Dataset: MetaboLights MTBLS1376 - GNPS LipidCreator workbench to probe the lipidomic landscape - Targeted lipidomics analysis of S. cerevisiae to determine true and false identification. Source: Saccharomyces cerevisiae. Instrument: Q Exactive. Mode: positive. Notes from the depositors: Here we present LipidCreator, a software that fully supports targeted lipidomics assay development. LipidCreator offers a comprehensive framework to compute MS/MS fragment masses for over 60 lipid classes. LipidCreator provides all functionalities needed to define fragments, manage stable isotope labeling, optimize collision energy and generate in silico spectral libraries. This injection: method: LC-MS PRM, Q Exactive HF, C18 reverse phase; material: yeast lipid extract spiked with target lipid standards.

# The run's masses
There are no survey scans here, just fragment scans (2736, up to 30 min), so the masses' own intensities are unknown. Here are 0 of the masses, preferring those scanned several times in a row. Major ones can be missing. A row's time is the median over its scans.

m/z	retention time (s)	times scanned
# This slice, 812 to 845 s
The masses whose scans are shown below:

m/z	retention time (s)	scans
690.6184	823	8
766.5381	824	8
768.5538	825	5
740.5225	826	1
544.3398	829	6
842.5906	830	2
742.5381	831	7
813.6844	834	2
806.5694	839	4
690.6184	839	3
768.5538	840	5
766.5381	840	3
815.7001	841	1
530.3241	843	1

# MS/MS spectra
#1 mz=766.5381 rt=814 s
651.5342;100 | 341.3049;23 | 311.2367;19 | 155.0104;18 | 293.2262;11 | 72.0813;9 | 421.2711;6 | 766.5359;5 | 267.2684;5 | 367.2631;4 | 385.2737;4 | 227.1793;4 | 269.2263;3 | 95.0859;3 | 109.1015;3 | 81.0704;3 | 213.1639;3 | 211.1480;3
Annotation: Best ion formula, uncertain: C43H77NO8P+. Estimated probability 0.89. Class: Glycerophospholipids.
Peak formulas, by exact mass: 766.5359 C43H77NO8P+ (precursor) | 651.5342 C39H74NO4P+• | 421.2711 C21H42O6P+ | 367.2631 C25H35O2+ | 341.3049 C21H41O3+ | 311.2367 C22H31O+ | 293.2262 C22H29+ | 267.2684 C18H35O+ | 155.0104 C3H8O5P+

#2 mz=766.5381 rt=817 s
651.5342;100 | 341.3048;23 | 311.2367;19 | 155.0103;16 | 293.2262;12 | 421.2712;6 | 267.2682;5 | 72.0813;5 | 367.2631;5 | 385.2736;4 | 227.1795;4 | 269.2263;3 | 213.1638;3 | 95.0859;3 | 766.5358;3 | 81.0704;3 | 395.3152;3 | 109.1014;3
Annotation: Best ion formula, uncertain: C43H77NO8P+. Estimated probability 0.89. Class: Glycerophospholipids.
Peak formulas, by exact mass: 766.5358 C43H77NO8P+ (precursor) | 651.5342 C39H74NO4P+• | 421.2712 C21H42O6P+ | 367.2631 C25H35O2+ | 341.3048 C21H41O3+ | 311.2367 C22H31O+ | 293.2262 C22H29+ | 267.2682 C18H35O+ | 155.0103 C3H8O5P+

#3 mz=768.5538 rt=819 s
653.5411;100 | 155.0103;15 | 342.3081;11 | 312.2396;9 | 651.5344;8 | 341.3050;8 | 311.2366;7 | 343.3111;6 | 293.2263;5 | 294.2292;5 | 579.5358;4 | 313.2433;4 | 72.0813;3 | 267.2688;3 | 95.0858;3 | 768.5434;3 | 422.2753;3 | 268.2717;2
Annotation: Best ion formula, uncertain: C43H79NO8P+. A better scan would help confirm this.

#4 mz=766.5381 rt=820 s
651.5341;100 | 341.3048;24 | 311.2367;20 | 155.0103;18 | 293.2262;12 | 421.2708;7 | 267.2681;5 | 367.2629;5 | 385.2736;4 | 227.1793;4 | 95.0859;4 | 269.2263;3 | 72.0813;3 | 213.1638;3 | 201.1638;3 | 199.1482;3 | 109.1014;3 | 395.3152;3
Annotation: Best ion formula, uncertain: C43H77NO8P+. Estimated probability 0.89. Class: Glycerophospholipids.
Peak formulas, by exact mass: 651.5341 C39H74NO4P+• | 421.2708 C21H42O6P+ | 385.2736 C25H37O3+ | 367.2629 C25H35O2+ | 341.3048 C21H41O3+ | 311.2367 C22H31O+ | 293.2262 C22H29+ | 267.2681 C18H35O+ | 227.1793 C17H23+ | 155.0103 C3H8O5P+

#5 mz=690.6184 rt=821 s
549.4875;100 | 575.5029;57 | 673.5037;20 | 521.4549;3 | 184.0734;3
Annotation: Best ion formula, uncertain: C47H80NO2+. The call may need more than this one scan.

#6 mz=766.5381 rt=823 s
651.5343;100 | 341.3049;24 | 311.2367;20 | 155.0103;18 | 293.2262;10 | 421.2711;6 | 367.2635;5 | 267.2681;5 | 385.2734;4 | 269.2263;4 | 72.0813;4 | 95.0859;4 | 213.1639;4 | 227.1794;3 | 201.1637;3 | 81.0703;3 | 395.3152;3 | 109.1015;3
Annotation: Best ion formula, uncertain: C43H77NO8P+. Estimated probability 0.89. Class: Glycerophospholipids.
Peak formulas, by exact mass: 651.5343 C39H74NO4P+• | 421.2711 C21H42O6P+ | 385.2734 C25H37O3+ | 367.2635 C25H35O2+ | 341.3049 C21H41O3+ | 311.2367 C22H31O+ | 293.2262 C22H29+ | 269.2263 C20H29+ | 267.2681 C18H35O+ | 155.0103 C3H8O5P+

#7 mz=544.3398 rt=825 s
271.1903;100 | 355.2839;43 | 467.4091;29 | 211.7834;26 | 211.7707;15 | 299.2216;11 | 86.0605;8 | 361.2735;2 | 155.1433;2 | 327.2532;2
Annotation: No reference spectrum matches. Tentative formulas, best first: C28H51NO7P+, score 0.60. If right, neutral C28H50NO7P, [M+H]+. If C28H51NO7P+: fragments: 355.2839 C21H39O4+, 299.2216 C17H31O4+, 271.1903 C15H27O4+, 86.0605 C4H8NO+.

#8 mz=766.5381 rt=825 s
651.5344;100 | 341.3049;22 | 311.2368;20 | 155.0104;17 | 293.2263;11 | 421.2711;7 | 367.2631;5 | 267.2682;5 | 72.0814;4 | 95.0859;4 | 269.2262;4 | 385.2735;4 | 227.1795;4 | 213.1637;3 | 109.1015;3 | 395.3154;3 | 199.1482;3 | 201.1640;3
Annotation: Best ion formula, uncertain: C43H77NO8P+. Estimated probability 0.89. Class: Glycerophospholipids.
Peak formulas, by exact mass: 651.5344 C39H74NO4P+• | 421.2711 C21H42O6P+ | 367.2631 C25H35O2+ | 341.3049 C21H41O3+ | 311.2368 C22H31O+ | 293.2263 C22H29+ | 267.2682 C18H35O+ | 155.0104 C3H8O5P+

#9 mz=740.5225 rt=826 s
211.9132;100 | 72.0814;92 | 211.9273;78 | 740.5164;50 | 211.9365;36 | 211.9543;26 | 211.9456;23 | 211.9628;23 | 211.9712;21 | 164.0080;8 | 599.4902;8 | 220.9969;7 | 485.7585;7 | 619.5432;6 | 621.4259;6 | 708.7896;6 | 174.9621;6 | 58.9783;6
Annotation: Best ion formula, uncertain: C39H76NNaO8P+. A better scan would help confirm this.

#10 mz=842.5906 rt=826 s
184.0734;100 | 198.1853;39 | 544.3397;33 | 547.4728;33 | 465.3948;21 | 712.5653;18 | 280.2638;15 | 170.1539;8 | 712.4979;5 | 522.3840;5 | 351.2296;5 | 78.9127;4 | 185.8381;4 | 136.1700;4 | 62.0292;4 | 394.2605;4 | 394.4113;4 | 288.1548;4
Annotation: Best ion formula, uncertain: C46H85NO10P+. Estimated probability 0.67. Class: Glycerophospholipids.
Peak formulas, by exact mass: 712.5653 C41H79NO6P+ | 547.4728 C35H63O4+ | 544.3397 C28H51NO7P+ | 465.3948 C29H53O4+ | 351.2296 C17H36O5P+ | 280.2638 C18H34NO+ | 198.1853 C12H24NO+ | 184.0734 C5H15NO4P+ | 170.1539 C10H20NO+

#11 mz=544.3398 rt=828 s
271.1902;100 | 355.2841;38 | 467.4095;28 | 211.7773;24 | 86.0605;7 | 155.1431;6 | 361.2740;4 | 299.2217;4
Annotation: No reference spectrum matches. Tentative formulas, best first: C28H51NO7P+, score 0.62. If right, neutral C28H50NO7P, [M+H]+. If C28H51NO7P+: assigned product ions: 355.2841 C21H39O4+, 271.1902 C15H27O4+, 155.1431 C10H19O+, 86.0605 C4H8NO+.

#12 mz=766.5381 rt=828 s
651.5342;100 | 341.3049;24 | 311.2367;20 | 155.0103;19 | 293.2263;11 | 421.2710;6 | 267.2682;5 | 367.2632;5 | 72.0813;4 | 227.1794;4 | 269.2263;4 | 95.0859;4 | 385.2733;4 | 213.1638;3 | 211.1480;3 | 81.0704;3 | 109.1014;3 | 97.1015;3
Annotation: Best ion formula, uncertain: C43H77NO8P+. Estimated probability 0.89. Class: Glycerophospholipids.
Peak formulas, by exact mass: 651.5342 C39H74NO4P+• | 421.2710 C21H42O6P+ | 367.2632 C25H35O2+ | 341.3049 C21H41O3+ | 311.2367 C22H31O+ | 293.2263 C22H29+ | 267.2682 C18H35O+ | 155.0103 C3H8O5P+

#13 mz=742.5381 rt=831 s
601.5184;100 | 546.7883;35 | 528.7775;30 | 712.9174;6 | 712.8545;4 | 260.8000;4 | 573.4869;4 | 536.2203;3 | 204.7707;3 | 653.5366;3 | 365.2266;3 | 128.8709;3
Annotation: [M+H]+ of PE 36:3, C41H76NO8P (rule-based lipid annotation). Sum composition; the individual chains are not resolved.
Peak formulas, by exact mass: 601.5184 C39H69O4+

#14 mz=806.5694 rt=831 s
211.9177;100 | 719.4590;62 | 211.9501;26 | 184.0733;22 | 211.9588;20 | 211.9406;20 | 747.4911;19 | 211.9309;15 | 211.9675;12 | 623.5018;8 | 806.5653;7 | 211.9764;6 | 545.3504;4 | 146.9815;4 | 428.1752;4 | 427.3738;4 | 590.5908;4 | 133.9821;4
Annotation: Best ion formula, uncertain: C46H81NO8P+. A better scan would help confirm this. Much of the strong signal is not assigned to this ion.

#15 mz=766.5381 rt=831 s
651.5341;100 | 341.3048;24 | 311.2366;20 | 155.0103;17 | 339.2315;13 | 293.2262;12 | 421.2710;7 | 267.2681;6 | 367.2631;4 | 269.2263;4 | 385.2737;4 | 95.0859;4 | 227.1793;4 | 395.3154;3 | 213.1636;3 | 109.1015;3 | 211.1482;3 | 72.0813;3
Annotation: Best ion formula, uncertain: C43H77NO8P+. Estimated probability 0.89. Class: Glycerophospholipids.
Peak formulas, by exact mass: 651.5341 C39H74NO4P+• | 421.2710 C21H42O6P+ | 367.2631 C25H35O2+ | 341.3048 C21H41O3+ | 339.2315 C23H31O2+ | 311.2366 C22H31O+ | 293.2262 C22H29+ | 269.2263 C20H29+ | 267.2681 C18H35O+ | 155.0103 C3H8O5P+

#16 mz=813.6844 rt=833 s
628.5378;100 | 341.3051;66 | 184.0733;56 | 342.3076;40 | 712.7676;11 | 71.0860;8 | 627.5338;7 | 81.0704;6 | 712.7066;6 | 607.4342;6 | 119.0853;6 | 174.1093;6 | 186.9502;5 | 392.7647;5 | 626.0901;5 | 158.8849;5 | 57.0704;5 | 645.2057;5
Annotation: Lipid: SM 42:2;O2 (C47H93N2O6P, [M+H]+).
Peak formulas, by exact mass: 341.3051 C21H41O3+ | 184.0733 C5H15NO4P+ | 119.0853 C9H11+ | 81.0704 C6H9+ | 71.0860 C5H11+ | 57.0704 C4H9+

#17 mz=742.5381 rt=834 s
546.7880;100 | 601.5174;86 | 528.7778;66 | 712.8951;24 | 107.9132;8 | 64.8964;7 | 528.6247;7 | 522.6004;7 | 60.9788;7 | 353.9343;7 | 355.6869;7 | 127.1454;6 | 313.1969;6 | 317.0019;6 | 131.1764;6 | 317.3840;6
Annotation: phosphatidylethanolamine; PE 36:3; C41H76NO8P; [M+H]+. Sum composition; the individual chains are not resolved.

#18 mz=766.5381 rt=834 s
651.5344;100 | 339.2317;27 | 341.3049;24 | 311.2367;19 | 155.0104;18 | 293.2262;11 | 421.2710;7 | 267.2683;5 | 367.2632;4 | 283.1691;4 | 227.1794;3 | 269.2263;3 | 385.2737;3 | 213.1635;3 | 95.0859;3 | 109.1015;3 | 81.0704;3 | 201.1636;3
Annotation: Best ion formula, uncertain: C43H77NO8P+. Estimated probability 0.89. Class: Glycerophospholipids.
Peak formulas, by exact mass: 651.5344 C39H74NO4P+• | 421.2710 C21H42O6P+ | 367.2632 C25H35O2+ | 341.3049 C21H41O3+ | 339.2317 C23H31O2+ | 311.2367 C22H31O+ | 293.2262 C22H29+ | 267.2683 C18H35O+ | 155.0104 C3H8O5P+

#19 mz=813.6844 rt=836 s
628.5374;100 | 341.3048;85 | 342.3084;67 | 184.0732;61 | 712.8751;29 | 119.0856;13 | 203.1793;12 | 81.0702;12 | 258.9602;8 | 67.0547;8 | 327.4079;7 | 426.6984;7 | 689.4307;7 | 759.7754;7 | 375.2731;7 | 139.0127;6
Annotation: sphingomyelin; SM 42:2;O2; C47H93N2O6P; [M+H]+. Only the total of carbons and double bonds is known.
Peak formulas, by exact mass: 341.3048 C21H41O3+ | 203.1793 C15H23+ | 184.0732 C5H15NO4P+ | 119.0856 C9H11+ | 81.0702 C6H9+ | 67.0547 C5H7+

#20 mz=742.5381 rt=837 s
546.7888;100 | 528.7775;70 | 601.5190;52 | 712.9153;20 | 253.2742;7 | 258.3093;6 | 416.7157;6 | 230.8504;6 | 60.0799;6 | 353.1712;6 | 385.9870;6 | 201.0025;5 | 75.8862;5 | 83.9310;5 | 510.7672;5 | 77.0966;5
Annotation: Lipid: PE 36:3 (C41H76NO8P, [M+H]+).
Peak formulas, by exact mass: 601.5190 C39H69O4+

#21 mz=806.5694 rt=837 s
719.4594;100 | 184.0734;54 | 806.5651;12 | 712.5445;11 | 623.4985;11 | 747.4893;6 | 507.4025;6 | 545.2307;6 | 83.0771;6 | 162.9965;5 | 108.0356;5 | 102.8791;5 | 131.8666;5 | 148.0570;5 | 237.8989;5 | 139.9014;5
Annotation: Fragments are those of a phosphatidylcholine. Mass fits PC 38:6, C46H80NO8P, as [M+H]+.
Peak formulas, by exact mass: 806.5651 C46H81NO8P+ (precursor) | 712.5445 C44H75NO4P+ | 184.0734 C5H15NO4P+

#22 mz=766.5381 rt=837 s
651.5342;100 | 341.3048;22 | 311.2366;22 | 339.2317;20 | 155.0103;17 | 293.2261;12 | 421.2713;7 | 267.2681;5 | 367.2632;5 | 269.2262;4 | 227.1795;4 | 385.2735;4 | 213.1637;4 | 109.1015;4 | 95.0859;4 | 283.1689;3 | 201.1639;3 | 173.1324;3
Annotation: Best ion formula, uncertain: C43H77NO8P+. Estimated probability 0.89. Class: Glycerophospholipids.
Peak formulas, by exact mass: 651.5342 C39H74NO4P+• | 421.2713 C21H42O6P+ | 367.2632 C25H35O2+ | 341.3048 C21H41O3+ | 339.2317 C23H31O2+ | 311.2366 C22H31O+ | 293.2261 C22H29+ | 269.2262 C20H29+ | 267.2681 C18H35O+ | 155.0103 C3H8O5P+

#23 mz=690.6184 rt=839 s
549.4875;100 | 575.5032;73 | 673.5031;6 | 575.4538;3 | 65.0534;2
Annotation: Likely inorganic or metal-containing ion. A better scan would help confirm this. Estimated probability 0.78.

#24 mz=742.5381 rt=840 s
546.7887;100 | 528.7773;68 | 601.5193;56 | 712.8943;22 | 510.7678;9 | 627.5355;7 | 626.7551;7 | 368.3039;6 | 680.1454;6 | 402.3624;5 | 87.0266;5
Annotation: PE 36:3, C41H76NO8P, [M+H]+; phosphatidylethanolamine by its class-specific fragments.
Peak formulas, by exact mass: 601.5193 C39H69O4+

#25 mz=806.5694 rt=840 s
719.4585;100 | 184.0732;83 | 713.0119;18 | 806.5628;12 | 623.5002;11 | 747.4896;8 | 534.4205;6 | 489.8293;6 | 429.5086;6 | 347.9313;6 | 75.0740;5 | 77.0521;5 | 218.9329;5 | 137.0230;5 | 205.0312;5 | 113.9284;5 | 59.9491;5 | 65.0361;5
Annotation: phosphatidylcholine; PC 38:6; C46H80NO8P; [M+H]+. Sum composition; the individual chains are not resolved.
Peak formulas, by exact mass: 806.5628 C46H81NO8P+ (precursor) | 623.5002 C34H72O7P+ | 184.0732 C5H15NO4P+ | 137.0230 C7H5O3+

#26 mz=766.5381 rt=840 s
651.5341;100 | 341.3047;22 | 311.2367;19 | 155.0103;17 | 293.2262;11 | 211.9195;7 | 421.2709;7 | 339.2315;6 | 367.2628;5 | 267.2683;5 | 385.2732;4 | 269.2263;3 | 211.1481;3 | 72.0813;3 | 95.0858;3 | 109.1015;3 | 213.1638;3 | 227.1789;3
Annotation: Best ion formula, uncertain: C43H77NO8P+. Estimated probability 0.89. Class: Glycerophospholipids.
Peak formulas, by exact mass: 651.5341 C39H74NO4P+• | 421.2709 C21H42O6P+ | 385.2732 C25H37O3+ | 367.2628 C25H35O2+ | 341.3047 C21H41O3+ | 339.2315 C23H31O2+ | 311.2367 C22H31O+ | 293.2262 C22H29+ | 267.2683 C18H35O+ | 155.0103 C3H8O5P+

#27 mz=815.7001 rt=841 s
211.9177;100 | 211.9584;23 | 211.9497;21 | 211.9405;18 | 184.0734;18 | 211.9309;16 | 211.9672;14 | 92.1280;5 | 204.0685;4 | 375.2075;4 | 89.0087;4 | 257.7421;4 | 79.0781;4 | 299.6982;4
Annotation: Composition C47H96N2O6P+; not identified further. Much of the strong signal is not assigned to this ion.

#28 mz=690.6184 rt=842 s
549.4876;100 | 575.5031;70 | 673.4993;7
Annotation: Likely inorganic or metal-containing ion. A better scan would help confirm this. Estimated probability 0.78.

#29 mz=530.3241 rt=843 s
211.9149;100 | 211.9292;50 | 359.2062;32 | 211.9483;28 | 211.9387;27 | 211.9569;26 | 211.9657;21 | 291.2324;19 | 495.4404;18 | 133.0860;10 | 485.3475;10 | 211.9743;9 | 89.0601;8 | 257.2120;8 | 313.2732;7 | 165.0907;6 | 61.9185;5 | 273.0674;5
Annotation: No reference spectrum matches. Formula: undetermined. Low-mass fragments fit 133.0860 C6H13O3+, 89.0601 C4H9O2+.

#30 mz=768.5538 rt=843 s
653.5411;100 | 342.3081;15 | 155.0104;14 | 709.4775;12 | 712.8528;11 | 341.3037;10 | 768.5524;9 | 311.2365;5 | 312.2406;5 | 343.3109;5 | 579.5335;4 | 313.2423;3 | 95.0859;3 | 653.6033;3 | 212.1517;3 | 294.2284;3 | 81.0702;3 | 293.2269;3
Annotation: Composition C43H79NO8P+; not identified further. A better scan would help confirm this.

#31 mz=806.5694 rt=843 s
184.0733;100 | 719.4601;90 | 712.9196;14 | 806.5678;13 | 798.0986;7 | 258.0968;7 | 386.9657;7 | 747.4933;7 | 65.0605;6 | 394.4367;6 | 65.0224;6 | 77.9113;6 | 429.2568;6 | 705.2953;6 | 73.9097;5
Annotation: C46H81NO8P+; most likely C46H80NO8P as [M+H]+. No structure assigned.

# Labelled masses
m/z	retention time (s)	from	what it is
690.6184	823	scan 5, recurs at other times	tentatively C47H80NO2+ (perhaps background, or a peak's tail)
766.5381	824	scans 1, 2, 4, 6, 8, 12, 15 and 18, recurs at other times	tentatively C43H77NO8P+ (perhaps background, or a peak's tail)
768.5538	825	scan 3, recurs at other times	tentatively C43H79NO8P+ (perhaps background, or a peak's tail)
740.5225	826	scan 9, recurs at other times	tentatively C39H76NNaO8P+ (perhaps background, or a peak's tail)
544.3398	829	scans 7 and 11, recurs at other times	unlabelled (perhaps background, or a peak's tail)
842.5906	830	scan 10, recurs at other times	tentatively C46H85NO10P+ (perhaps background, or a peak's tail)
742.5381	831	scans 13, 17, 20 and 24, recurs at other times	PE 36:3, C41H76NO8P [M+H]+ (perhaps background, or a peak's tail)
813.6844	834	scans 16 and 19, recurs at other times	SM 42:2;O2, C47H93N2O6P [M+H]+ (perhaps background, or a peak's tail)
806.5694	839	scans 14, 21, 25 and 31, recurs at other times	PC 38:6, C46H80NO8P [M+H]+ (perhaps background, or a peak's tail)
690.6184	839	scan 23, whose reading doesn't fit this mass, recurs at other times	unlabelled (perhaps background, or a peak's tail)
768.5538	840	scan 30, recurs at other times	probably C43H79NO8P+ (perhaps background, or a peak's tail)
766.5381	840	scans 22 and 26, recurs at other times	tentatively C43H77NO8P+ (perhaps background, or a peak's tail)
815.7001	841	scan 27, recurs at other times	probably C47H96N2O6P+ (the spectrum may be mixed) (perhaps background, or a peak's tail)
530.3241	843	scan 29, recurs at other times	unlabelled (perhaps background, or a peak's tail)